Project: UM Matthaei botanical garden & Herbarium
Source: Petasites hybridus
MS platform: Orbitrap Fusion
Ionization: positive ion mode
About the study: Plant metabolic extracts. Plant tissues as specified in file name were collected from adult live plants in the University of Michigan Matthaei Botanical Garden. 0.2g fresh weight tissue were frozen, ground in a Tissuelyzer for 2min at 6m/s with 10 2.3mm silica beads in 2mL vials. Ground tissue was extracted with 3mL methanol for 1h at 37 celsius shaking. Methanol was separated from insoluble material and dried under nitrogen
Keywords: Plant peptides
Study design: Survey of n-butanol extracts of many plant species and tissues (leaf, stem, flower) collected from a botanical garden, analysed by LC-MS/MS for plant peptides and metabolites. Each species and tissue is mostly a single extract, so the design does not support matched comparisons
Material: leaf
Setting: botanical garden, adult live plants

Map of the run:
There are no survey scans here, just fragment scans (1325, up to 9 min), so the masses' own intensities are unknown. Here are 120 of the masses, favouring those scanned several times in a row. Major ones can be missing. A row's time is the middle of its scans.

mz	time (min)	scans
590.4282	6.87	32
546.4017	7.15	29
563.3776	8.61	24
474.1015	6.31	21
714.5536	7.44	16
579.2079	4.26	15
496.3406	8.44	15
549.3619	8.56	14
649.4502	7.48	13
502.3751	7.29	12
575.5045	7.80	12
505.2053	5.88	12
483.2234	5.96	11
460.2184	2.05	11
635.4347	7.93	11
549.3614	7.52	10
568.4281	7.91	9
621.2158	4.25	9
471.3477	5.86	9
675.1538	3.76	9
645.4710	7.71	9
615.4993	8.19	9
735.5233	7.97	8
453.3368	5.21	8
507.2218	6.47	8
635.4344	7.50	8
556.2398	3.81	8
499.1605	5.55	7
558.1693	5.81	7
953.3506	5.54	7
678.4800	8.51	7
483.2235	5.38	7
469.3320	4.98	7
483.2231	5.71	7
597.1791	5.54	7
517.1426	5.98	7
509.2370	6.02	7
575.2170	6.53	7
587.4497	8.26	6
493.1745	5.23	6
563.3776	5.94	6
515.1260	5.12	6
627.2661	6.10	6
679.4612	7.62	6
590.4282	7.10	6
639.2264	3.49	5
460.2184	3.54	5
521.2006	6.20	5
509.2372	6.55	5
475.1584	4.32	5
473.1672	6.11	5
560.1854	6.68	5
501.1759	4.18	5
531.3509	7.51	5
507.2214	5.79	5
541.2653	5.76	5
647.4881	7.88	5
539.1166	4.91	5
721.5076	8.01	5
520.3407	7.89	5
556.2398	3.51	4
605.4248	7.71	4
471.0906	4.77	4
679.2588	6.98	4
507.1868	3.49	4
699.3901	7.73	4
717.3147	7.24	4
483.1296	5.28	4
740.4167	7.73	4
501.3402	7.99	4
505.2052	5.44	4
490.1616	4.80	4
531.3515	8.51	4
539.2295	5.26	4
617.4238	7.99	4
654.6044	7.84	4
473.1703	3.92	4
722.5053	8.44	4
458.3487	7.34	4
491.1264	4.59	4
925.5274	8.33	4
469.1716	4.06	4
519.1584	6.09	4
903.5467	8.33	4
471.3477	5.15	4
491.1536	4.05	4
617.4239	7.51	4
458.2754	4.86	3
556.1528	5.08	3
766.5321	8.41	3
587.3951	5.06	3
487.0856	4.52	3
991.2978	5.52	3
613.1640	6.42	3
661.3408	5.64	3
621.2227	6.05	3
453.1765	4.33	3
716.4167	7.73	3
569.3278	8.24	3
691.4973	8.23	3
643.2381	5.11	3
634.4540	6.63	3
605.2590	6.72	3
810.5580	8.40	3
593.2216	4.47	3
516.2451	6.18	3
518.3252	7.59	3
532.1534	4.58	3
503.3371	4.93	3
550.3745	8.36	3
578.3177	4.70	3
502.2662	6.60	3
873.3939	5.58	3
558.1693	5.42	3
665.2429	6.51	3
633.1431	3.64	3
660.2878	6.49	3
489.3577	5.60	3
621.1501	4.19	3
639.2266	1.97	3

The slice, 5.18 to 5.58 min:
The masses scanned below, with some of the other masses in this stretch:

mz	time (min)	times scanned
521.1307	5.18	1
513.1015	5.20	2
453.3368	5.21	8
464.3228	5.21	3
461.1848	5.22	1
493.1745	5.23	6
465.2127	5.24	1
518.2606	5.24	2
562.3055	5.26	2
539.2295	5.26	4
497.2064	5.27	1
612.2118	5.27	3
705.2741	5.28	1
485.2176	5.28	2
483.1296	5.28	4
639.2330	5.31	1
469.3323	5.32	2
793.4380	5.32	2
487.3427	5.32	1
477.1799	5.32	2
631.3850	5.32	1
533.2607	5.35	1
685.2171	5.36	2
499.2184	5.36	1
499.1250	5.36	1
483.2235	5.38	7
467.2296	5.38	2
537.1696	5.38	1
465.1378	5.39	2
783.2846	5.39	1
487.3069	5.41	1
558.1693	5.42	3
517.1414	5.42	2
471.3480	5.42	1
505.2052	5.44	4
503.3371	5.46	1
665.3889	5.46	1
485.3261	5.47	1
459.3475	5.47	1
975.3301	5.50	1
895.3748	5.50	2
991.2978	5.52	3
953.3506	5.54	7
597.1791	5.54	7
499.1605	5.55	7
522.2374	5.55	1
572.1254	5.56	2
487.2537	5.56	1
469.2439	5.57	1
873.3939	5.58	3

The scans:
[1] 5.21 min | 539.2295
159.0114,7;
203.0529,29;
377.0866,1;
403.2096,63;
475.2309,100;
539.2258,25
Candidate ion formulas, none certain: C31H39O4S2+, score 0.17.

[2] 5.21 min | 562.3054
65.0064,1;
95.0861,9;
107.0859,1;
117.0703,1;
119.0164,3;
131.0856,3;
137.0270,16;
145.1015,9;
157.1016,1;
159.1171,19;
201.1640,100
Peaks explained: 201.1640 C15H21+, 159.1171 C12H15+, 145.1015 C11H13+, 137.0270 C4H9O3S+. Best ion formula, uncertain: C27H48NO9S+. Confidence 0.64.

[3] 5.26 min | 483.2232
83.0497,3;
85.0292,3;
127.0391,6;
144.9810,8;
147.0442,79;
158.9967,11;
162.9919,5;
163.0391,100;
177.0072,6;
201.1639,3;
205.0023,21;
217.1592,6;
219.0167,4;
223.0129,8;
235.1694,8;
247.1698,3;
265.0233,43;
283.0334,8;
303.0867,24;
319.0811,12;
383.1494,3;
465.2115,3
C24H35O10+; most likely C24H34O10 as [M+H]+. No structure assigned. A better scan would help confirm this. Confidence 0.91.

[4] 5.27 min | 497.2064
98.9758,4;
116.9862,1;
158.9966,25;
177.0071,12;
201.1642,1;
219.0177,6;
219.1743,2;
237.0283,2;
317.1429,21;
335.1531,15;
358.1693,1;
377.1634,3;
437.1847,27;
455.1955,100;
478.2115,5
Neutral losses: C2H2O to 455.1955, C2H4O2 to 437.1847, C6H10O5 to 335.1531, C6H12O6 to 317.1429.

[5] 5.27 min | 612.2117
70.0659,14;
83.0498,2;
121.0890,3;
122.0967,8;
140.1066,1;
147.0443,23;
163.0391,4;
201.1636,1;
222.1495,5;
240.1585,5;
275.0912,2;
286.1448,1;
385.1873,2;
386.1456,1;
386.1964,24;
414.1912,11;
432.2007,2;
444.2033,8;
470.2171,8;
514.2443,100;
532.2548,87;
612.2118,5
Best ion formula, uncertain: C32H35KN3O7+. Another ion of the same compound would help confirm this.

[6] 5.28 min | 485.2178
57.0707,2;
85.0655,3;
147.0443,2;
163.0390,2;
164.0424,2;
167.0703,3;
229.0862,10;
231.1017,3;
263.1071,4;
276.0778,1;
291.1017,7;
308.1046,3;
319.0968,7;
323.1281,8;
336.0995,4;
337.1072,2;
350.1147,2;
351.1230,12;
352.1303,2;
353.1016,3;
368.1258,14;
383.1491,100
Composition C27H33O8+; not identified further. Confidence 0.94.

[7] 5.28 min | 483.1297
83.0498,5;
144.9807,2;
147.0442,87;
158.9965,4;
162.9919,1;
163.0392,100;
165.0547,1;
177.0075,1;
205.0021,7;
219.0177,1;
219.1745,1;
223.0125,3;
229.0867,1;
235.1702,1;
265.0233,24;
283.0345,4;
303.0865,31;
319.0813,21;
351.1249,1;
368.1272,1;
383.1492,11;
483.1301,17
Fragment formulas: 319.0813 C16H15O7+, 303.0865 C16H15O6+, 163.0392 C9H7O3+, 147.0442 C9H7O2+. Composition C25H23O10+; not identified further. Confidence 1.00.

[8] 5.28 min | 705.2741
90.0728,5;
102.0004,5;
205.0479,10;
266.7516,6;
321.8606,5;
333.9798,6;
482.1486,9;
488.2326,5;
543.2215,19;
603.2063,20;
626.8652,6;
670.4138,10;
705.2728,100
Neutral losses: C6H10O5 to 543.2215. Best ion formula, uncertain: C33H46NaO15+. Confidence 0.61.

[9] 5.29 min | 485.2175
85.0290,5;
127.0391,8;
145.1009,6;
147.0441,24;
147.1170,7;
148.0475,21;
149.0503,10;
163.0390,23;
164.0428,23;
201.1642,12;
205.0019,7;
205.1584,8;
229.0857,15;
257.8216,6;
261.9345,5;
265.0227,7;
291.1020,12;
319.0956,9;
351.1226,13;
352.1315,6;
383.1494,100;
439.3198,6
Best ion formula, uncertain: C27H33O8+. Confidence 0.71.
Possible structures for C27H32O8 [M+H]+ (probability):
CCC(C)C(=O)OC1c2cc3c(c4c2C2(CO4)C(=O)C(OC)=C(OC)C=C2CC(C)C1C)OCO3, p=0.24
COC1=C(OC)C(=O)C23COc4c5c(cc(c42)C(OC(=O)CC(C)C)C(C)C(C)CC3=C1)OCO5, p=0.03
other, p=0.73

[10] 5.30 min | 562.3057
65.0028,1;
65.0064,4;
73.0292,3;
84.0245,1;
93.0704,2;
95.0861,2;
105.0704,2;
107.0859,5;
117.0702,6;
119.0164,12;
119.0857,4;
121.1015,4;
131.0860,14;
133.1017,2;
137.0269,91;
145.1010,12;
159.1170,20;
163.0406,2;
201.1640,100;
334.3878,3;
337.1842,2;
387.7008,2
Best ion formula, uncertain: C27H48NO9S+. Confidence 0.64.

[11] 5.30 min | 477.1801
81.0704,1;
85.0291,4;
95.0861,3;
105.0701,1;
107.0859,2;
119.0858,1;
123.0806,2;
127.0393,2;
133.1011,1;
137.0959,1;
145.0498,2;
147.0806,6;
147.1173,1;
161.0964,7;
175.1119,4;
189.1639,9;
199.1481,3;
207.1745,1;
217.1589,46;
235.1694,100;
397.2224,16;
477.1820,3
Neutral losses: SO3 to 397.2224. C21H33O10S+; most likely C21H32O10S as [M+H]+. No structure assigned. Confidence 0.73.

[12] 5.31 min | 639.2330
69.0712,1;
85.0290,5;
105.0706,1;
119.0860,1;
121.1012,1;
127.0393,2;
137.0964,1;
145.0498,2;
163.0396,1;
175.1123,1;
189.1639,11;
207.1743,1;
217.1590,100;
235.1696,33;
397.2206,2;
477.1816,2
Small ions: 85.0290 C4H5O2+. Candidate ion formulas, none certain: C21H44NaO20+, score 0.10.

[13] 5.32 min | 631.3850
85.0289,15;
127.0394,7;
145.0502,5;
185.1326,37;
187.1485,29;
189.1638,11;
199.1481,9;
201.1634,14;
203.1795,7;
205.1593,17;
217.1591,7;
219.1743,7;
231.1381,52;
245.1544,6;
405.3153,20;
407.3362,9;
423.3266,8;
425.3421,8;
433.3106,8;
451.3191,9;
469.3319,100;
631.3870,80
Composition C36H55O9+; not identified further. Confidence 0.98. Class: Prenol lipids.

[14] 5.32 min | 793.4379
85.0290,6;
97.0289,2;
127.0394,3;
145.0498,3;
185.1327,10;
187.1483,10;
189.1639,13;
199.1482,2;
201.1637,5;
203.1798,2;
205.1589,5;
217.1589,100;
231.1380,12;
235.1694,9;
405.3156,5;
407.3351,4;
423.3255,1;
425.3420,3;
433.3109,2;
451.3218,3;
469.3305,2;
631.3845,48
Composition C42H65O14+; not identified further. Confidence 0.97. Class: Prenol lipids.

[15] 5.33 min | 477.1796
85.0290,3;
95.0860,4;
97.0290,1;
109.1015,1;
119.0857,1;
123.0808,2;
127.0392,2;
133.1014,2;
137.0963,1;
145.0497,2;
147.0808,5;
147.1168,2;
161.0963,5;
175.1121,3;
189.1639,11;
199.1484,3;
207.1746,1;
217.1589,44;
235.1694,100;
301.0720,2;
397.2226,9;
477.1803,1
C21H33O10S+; most likely C21H32O10S as [M+H]+. No structure assigned. Confidence 0.73.

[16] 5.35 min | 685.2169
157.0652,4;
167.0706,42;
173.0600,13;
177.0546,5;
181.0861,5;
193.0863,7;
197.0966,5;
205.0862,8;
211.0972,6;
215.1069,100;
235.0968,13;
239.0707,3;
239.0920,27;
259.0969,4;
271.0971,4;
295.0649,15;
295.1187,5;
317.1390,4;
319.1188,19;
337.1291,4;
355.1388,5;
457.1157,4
Candidate ion formulas, none certain: C25H42NaO20+, score 0.28; C31H41O15S+, score 0.08.

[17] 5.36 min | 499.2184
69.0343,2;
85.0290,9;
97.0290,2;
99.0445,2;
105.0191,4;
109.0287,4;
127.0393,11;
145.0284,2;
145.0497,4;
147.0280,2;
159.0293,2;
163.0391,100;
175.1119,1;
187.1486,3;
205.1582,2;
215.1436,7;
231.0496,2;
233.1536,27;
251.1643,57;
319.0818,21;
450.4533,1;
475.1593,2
Assigned ions: 251.1643 C15H23O3+, 163.0391 C9H7O3+. Composition C24H35O11+; not identified further. Confidence 0.91.

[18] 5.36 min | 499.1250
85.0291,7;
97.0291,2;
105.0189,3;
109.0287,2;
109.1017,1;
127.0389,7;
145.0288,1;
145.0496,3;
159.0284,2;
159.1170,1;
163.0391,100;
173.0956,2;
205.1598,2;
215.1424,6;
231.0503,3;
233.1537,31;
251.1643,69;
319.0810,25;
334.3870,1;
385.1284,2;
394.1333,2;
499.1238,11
Small ions: 127.0389 C6H7O3+, 85.0291 C4H5O2+. Candidate ion formulas, none certain: C25H23O11+, score 0.69.

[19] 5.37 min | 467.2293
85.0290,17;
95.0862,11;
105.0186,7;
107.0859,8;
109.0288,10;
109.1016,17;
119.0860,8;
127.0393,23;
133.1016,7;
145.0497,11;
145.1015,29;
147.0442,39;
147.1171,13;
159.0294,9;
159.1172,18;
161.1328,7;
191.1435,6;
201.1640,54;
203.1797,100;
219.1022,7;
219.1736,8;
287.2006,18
Best ion formula, uncertain: C24H35O9+. A better scan would help confirm this. Confidence 0.89.

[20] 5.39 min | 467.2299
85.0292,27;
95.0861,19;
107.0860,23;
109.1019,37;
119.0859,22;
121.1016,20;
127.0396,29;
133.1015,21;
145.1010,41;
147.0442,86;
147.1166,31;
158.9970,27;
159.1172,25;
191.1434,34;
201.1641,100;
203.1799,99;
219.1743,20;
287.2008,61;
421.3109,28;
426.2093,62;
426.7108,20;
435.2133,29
Best ion formula, uncertain: C24H35O9+. A better scan would help confirm this. Confidence 0.89.

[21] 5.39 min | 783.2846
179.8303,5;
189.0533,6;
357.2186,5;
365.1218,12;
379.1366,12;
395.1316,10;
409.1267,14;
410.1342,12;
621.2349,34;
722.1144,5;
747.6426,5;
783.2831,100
C38H48NaO16+; most likely C38H48O16 as [M+Na]+. No structure assigned. Confidence 0.96.
Possible structures for C38H48O16 [M+Na]+ (probability):
COc1cc(C2OCC3C(c4cc(OC)c(OC(C)C(O)c5cc(OC)c(OC6OC(CO)C(O)C(O)C6O)c(OC)c5)c(OC)c4)OCC23)ccc1O (in silico), p=0.06
COc1cc(C2OCC3C(c4cc(OC)c(OC(CO)C(OC)c5ccc(OC6OC(CO)C(O)C(O)C6O)c(OC)c5)c(OC)c4)OCC23)ccc1O (in silico), p=0.06
COc1cc(C(OC)C(CO)Oc2c(OC)cc(C3Oc4c(OC)cc(C=CCO)cc4C3CO)cc2OC)ccc1OC1OC(CO)C(O)C(O)C1O (in silico), p=0.04
other, p=0.84

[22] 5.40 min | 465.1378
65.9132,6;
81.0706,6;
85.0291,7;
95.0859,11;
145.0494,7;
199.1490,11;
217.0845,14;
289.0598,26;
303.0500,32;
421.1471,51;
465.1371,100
Neutral losses: CO2 to 421.1471. Small ions: 95.0859 C7H11+, 85.0291 C4H5O2+, 81.0706 C6H9+.

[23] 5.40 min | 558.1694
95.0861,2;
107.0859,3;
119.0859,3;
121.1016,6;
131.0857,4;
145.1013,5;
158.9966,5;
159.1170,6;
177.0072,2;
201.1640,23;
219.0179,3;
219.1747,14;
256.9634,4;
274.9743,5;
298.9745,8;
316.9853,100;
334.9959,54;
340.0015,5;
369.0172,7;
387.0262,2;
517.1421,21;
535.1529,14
Small ions: 159.1170 C12H15+, 121.1016 C9H13+.

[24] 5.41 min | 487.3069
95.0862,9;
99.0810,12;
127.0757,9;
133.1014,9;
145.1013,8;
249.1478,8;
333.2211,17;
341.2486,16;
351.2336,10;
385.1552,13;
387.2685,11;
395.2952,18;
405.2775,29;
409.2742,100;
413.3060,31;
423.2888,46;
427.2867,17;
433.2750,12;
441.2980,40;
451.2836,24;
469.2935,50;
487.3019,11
Neutral losses: 3 H2O to 433.2750, C2H4O2 to 427.2867, C2H2O3 to 413.3060, C6H10O4 to 341.2486. Best ion formula, uncertain: C29H43O6+. Confidence 0.71.

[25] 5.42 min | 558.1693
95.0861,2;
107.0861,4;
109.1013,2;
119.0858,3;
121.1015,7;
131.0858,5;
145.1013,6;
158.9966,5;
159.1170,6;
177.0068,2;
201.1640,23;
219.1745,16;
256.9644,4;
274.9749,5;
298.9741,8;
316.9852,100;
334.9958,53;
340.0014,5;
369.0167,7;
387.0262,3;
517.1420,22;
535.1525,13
Small ions: 159.1170 C12H15+, 145.1013 C11H13+, 121.1015 C9H13+.

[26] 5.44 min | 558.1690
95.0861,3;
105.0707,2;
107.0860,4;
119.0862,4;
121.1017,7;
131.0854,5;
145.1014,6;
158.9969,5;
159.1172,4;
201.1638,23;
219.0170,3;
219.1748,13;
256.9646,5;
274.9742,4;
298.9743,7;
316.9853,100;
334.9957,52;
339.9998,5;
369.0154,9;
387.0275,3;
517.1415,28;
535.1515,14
Small ions: 145.1014 C11H13+, 131.0854 C10H11+, 121.1017 C9H13+.

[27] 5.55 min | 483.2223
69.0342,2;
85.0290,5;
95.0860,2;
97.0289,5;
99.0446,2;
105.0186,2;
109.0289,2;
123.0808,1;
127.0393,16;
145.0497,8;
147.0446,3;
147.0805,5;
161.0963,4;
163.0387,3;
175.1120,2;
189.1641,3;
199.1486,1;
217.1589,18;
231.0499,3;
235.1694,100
Composition C24H35O10+; not identified further. Confidence 0.99. Class: Prenol lipids.

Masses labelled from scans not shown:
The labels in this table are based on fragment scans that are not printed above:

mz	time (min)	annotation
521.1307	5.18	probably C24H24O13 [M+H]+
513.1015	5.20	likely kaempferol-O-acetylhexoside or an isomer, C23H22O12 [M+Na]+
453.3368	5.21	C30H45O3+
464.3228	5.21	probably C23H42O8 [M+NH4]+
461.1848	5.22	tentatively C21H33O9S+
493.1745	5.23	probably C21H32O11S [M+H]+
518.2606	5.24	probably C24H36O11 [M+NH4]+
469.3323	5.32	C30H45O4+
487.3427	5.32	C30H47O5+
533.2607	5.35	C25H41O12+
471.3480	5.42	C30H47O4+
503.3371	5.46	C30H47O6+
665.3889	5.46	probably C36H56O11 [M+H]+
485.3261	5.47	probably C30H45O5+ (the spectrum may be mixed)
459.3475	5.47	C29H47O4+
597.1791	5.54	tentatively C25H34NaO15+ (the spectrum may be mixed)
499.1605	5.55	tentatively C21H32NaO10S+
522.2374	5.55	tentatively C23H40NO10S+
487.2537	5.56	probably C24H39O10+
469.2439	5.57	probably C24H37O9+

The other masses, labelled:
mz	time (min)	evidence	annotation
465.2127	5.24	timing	probably [M+H-2H2O]+ of the molecule that gives 518.2606 (C24H36O11)
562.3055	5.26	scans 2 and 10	tentatively C27H48NO9S+
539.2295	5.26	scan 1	unknown
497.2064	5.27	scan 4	unknown
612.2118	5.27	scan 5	tentatively C32H35KN3O7+
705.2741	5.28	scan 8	tentatively C33H46NaO15+
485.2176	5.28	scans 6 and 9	C27H33O8+
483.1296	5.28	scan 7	C25H23O10+
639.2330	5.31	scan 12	unknown
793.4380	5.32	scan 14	C42H65O14+
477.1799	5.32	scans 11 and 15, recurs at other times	probably C21H32O10S [M+H]+ (perhaps background, or a peak's tail)
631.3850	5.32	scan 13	C36H55O9+
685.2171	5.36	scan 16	unknown
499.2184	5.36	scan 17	C24H35O11+
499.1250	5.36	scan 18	unknown
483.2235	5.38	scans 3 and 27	probably C24H34O10 [M+H]+
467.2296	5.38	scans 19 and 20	tentatively C24H35O9+
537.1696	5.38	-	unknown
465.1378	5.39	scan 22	unknown
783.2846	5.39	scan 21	probably C38H48O16 [M+Na]+
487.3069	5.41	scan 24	tentatively C29H43O6+
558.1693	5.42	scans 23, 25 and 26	unknown
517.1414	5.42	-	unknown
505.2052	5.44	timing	probably [M+Na]+ of the molecule that gives 483.2235 (C24H34O10)
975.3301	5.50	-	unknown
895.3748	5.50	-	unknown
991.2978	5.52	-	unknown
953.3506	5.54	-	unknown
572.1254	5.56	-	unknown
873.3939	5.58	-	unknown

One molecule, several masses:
- At 5.24 min, 2 masses probably come from one molecule, C24H36O11: 518.2606 [M+NH4]+ and 465.2127 [M+H-2H2O]+.
- At 5.38 min, 2 masses probably come from one molecule, C24H34O10: 483.2235 [M+H]+ and 505.2052 [M+Na]+.